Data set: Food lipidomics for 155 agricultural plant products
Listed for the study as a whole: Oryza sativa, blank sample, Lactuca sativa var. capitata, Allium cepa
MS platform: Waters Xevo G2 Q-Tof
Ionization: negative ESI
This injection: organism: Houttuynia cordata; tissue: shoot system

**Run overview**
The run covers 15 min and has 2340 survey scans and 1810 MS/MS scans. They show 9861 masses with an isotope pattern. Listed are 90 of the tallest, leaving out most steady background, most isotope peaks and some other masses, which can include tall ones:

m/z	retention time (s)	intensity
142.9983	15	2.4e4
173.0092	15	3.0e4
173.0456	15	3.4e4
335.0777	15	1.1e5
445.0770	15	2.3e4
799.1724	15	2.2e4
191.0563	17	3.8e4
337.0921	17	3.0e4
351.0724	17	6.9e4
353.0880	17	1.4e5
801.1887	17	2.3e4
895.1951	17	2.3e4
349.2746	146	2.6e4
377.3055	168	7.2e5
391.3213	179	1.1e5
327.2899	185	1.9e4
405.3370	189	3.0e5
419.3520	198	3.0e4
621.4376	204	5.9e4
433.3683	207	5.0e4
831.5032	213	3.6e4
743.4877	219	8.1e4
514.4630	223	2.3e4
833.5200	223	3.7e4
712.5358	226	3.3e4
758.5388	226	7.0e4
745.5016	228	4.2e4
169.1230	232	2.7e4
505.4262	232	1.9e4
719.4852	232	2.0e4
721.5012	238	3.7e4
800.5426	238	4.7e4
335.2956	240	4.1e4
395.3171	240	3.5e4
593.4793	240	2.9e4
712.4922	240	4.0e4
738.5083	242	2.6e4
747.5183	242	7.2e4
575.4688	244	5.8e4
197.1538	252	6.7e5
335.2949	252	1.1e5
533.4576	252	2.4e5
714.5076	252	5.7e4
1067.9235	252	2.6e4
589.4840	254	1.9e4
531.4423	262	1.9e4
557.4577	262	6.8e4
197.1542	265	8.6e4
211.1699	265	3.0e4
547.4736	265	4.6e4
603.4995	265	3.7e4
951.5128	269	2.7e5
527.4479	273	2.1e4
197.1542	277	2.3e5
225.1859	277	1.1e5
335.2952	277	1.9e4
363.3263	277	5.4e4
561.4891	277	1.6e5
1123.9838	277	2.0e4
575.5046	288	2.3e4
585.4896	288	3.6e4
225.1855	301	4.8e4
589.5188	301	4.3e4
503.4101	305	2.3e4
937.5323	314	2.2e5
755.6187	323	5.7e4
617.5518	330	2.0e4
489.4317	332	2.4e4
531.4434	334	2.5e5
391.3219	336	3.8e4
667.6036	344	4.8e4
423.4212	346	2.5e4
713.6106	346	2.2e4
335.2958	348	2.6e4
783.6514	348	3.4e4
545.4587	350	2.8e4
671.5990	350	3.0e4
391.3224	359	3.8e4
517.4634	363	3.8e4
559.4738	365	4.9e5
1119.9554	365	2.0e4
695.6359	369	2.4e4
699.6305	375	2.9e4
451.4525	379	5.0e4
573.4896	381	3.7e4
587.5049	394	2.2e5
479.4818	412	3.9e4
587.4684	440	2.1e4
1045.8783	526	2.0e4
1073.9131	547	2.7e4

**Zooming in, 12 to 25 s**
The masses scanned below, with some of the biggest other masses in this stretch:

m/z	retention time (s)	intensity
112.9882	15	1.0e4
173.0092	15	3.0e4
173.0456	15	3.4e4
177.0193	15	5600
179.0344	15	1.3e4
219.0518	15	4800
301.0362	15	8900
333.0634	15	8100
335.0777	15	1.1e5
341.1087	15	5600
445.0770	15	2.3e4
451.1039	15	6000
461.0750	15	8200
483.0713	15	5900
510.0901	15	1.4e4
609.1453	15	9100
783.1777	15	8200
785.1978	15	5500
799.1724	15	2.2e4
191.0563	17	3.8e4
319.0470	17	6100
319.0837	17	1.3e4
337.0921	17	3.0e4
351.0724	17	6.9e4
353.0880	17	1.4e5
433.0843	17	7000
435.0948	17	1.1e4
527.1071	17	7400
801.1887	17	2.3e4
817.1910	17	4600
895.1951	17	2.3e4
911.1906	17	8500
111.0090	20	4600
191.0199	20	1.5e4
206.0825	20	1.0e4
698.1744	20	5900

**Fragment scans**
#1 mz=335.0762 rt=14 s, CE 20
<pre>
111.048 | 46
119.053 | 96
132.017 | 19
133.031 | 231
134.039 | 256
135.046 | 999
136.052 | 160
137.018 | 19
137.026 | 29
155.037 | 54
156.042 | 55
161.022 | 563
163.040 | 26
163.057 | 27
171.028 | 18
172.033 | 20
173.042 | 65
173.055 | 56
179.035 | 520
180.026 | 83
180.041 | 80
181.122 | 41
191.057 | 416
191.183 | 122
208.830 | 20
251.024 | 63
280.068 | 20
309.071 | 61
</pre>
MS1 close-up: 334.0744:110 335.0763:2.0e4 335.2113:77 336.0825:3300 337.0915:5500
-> Tentative composition C16H15O8-. A better scan would help confirm this. Confidence 0.85.
Assigned peaks: 135.046 = C8H7O2-; 136.052 = C8H8O2-•; 179.035 = C9H7O4- (loss of C7H8O4)

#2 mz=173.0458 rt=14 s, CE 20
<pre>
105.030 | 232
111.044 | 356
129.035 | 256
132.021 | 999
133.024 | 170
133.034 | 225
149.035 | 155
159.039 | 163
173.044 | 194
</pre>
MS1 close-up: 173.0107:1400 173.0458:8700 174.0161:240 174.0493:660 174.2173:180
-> Tentative composition C7H9O5-. This ion alone may not settle the call. Some main peaks are unassigned, so the spectrum may be mixed.

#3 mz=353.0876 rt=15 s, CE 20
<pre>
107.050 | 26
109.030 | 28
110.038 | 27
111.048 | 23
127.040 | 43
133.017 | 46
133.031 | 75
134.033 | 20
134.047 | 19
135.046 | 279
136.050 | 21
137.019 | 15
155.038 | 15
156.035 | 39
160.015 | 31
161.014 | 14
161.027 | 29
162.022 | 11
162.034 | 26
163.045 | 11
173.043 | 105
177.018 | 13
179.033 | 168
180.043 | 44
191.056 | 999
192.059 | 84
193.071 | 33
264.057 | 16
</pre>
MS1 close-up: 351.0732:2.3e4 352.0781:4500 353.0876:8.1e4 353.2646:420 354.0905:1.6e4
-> [M-H]- of C16H18O9; a weak lead is Chlorogenic Acid, O=C(C=Cc1ccc(O)c(O)c1)OC1CC(O)(C(=O)O)CC(O)C1O or something close to it. A better scan would help confirm this. Confidence 0.56.
Chance of each structure for C16H18O9 [M-H]-: Chlorogenic Acid, O=C(C=Cc1ccc(O)c(O)c1)OC1CC(O)(C(=O)O)CC(O)C1O (0.23); O=C(C=Cc1ccc(O)c(O)c1)OC1CC(O)CC(O)(C(=O)O)C1O (0.06); Cryptochlorogenic acid, O=C(C=Cc1ccc(O)c(O)c1)OC1C(O)CC(O)(C(=O)O)CC1O (0.03); none of these (0.68)
Assigned peaks: 127.040 = C6H7O3-; 191.056 = C7H11O6- (loss of C9H6O3)

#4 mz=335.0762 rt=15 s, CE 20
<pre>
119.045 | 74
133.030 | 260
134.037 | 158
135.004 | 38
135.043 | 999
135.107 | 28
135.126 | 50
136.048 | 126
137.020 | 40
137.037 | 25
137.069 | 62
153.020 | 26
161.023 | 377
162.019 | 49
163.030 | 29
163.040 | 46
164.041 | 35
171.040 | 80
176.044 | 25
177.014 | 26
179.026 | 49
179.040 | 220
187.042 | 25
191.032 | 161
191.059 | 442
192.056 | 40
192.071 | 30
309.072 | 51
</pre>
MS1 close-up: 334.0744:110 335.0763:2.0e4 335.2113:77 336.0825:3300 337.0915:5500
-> Tentative composition C16H15O8-. A better scan would help confirm this. Some main peaks are unassigned, so the spectrum may be mixed.

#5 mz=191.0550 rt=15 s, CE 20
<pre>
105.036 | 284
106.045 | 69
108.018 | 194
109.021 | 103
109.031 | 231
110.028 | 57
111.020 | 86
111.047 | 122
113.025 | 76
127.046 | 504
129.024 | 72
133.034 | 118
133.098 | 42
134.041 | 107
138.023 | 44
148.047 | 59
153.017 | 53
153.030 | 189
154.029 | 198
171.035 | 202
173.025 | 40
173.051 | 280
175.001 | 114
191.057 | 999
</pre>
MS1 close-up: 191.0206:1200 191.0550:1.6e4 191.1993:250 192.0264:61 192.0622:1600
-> Comes out with scan 3, which has this ion among its fragments, so it may be a piece formed before the scan. Without that clue: By mass alone: 113.025 C5H5O3-. No confident formula. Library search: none.

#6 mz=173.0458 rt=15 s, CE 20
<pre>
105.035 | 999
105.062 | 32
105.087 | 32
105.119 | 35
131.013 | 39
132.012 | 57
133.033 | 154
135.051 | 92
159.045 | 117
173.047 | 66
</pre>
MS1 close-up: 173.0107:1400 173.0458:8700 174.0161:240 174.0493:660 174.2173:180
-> Tentative composition C7H9O5-. This ion alone may not settle the call.

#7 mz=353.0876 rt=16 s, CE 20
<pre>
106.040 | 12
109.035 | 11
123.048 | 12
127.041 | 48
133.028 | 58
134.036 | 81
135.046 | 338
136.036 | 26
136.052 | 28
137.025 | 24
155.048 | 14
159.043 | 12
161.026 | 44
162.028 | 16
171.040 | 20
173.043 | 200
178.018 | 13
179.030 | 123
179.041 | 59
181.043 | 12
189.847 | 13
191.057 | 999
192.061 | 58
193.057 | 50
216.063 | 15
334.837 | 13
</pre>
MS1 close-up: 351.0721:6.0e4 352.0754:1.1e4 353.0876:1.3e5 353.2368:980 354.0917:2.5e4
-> [M-H]- of C16H18O9; a weak lead is Chlorogenic Acid, O=C(C=Cc1ccc(O)c(O)c1)OC1CC(O)(C(=O)O)CC(O)C1O or something close to it. A better scan would help confirm this. Confidence 0.56.
Chance of each structure for C16H18O9 [M-H]-: Chlorogenic Acid, O=C(C=Cc1ccc(O)c(O)c1)OC1CC(O)(C(=O)O)CC(O)C1O (0.18); O=C(C=Cc1ccc(O)c(O)c1)OC1CC(O)CC(O)(C(=O)O)C1O (0.04); Cryptochlorogenic acid, O=C(C=Cc1ccc(O)c(O)c1)OC1C(O)CC(O)(C(=O)O)CC1O (0.04); none of these (0.74)
Assigned peaks: 191.057 = C7H11O6- (loss of C9H6O3)

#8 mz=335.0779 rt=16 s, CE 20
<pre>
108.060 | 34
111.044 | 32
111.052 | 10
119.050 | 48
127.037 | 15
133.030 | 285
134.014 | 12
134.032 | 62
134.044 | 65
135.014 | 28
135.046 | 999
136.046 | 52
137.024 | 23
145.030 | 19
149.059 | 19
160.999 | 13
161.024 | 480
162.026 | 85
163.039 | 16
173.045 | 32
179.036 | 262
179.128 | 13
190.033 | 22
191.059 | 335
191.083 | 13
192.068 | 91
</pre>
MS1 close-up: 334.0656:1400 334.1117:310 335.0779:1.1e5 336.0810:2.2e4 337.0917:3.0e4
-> Composition C16H15O8-; not identified further. A better scan would help confirm this.

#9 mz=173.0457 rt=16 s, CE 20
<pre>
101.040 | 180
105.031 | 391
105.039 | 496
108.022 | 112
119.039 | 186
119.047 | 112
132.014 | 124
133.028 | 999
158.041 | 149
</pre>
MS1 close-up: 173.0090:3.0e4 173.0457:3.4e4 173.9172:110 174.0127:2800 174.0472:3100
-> Tentative composition C7H9O5-. This ion alone may not settle the call. Some main peaks are unassigned, so the spectrum may be mixed.

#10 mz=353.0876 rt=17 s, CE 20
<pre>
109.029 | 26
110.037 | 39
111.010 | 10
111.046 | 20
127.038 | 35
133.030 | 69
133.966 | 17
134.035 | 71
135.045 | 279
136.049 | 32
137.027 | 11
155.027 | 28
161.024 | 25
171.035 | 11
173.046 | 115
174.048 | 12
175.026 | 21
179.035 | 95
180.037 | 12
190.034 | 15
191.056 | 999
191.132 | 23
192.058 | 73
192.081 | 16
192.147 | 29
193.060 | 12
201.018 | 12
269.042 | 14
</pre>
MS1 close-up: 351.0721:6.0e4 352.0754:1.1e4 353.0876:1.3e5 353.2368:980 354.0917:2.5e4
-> Level 3: C16H18O9 | [M-H]- | Chlorogenic Acid or isomer | O=C(C=Cc1ccc(O)c(O)c1)OC1CC(O)(C(=O)O)CC(O)C1O The isomer Cryptochlorogenic acid (O=C(C=Cc1ccc(O)c(O)c1)OC1C(O)CC(O)(C(=O)O)CC1O) fits about as well.
Assigned peaks: 109.029 = C6H5O2-; 133.030 = C8H5O2-; 135.045 = C8H7O2-; 161.024 = C9H5O3- (loss of C7H12O6); 173.046 = C7H9O5- (loss of C9H8O4); 191.056 = C7H11O6- (loss of C9H6O3)

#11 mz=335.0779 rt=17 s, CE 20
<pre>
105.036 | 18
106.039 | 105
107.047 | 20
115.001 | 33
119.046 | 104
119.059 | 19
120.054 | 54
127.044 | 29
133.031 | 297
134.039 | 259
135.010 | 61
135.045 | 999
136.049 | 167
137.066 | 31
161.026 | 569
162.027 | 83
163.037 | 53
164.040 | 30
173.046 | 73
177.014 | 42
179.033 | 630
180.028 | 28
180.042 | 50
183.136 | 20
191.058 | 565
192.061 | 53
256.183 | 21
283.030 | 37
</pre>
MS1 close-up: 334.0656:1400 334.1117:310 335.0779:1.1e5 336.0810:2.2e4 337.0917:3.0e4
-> Tentative composition C16H15O8-. A better scan would help confirm this. Some main peaks are unassigned, so the spectrum may be mixed.

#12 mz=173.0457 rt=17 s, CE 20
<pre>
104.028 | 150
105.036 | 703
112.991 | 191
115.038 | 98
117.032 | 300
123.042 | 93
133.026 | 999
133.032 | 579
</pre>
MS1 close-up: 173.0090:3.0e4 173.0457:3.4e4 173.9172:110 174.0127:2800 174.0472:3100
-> Comes out with scan 10, which has this ion among its fragments, so it may be a piece broken off in the ion source. From this scan alone: Composition C7H9O5-; not identified further. This ion alone may not settle the call. Some main peaks are unassigned, so the spectrum may be mixed.

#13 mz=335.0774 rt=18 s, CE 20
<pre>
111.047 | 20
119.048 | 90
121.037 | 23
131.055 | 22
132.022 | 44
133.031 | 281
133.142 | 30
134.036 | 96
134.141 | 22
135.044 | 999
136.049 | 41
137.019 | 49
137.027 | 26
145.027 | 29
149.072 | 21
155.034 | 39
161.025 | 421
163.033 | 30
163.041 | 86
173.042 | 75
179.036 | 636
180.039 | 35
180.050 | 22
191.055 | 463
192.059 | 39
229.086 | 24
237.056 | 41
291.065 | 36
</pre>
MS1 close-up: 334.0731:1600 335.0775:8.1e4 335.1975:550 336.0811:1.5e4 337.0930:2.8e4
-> Tentative composition C16H15O8-. A better scan would help confirm this.

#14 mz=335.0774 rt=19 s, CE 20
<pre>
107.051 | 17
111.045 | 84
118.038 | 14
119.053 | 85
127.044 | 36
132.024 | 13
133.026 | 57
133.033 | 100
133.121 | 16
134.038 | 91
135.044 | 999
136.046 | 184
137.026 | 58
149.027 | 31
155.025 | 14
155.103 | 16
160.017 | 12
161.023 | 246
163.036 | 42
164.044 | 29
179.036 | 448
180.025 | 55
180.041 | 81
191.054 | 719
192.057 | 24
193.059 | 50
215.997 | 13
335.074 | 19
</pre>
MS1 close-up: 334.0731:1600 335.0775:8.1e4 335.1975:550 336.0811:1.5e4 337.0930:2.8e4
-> Tentative composition C16H15O8-. A better scan would help confirm this.

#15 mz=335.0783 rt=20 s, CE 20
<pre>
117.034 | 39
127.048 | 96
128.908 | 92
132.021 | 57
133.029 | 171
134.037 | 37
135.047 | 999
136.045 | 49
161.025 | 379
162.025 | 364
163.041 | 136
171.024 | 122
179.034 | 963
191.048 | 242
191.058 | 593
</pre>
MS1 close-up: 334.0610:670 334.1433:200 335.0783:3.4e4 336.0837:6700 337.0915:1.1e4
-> Tentative composition C16H15O8-. A better scan would help confirm this. Some main peaks are unassigned, so the spectrum may be mixed.

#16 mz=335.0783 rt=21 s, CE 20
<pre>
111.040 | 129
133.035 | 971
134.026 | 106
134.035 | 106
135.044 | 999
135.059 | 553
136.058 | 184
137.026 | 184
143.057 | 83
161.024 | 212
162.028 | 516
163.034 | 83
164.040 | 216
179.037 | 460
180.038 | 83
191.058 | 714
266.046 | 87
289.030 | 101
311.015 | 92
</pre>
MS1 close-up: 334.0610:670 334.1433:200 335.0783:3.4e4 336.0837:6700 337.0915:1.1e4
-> Tentative composition C16H15O8-.

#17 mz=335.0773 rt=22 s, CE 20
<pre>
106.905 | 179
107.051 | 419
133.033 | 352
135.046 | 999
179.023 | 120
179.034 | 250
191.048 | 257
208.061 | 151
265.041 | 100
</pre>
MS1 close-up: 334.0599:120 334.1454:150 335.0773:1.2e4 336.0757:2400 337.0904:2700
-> Composition C16H15O8-; not identified further. Confidence 1.00.
Assigned peaks: 107.051 = C7H7O-; 135.046 = C8H7O2-; 179.034 = C9H7O4- (loss of C7H8O4)

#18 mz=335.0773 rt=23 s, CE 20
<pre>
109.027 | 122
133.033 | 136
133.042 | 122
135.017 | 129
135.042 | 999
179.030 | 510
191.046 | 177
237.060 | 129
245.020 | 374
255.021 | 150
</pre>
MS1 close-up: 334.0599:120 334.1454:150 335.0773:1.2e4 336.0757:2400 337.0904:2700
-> Composition C16H15O8-; not identified further. Some main peaks are unassigned, so the spectrum may be mixed.

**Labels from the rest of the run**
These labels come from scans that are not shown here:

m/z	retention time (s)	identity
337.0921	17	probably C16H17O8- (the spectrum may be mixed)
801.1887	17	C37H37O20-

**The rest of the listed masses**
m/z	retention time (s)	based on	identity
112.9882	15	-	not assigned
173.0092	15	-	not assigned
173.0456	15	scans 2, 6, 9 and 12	tentatively C7H9O5- (the spectrum may be mixed)
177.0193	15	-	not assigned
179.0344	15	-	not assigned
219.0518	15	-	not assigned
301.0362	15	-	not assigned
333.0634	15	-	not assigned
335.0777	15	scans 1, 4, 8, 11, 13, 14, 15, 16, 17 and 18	tentatively C16H15O8-
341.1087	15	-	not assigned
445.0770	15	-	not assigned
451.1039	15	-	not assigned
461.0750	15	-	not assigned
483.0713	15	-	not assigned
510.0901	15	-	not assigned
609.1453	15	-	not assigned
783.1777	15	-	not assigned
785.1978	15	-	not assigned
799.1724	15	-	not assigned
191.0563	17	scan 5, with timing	probably an in-source fragment of the molecule that gives 353.0880 (tentatively Chlorogenic Acid or an isomer)
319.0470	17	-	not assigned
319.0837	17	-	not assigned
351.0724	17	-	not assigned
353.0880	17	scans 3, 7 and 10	tentatively Chlorogenic Acid or an isomer, C16H18O9 [M-H]-
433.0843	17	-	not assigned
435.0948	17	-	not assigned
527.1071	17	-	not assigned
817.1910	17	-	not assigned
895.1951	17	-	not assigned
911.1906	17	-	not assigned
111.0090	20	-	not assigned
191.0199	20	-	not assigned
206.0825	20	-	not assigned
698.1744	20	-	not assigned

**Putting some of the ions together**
- At 17 s, 2 masses probably come from one molecule, tentatively Chlorogenic Acid or an isomer (C16H18O9): 353.0880 [M-H]- and 191.0563 fragment.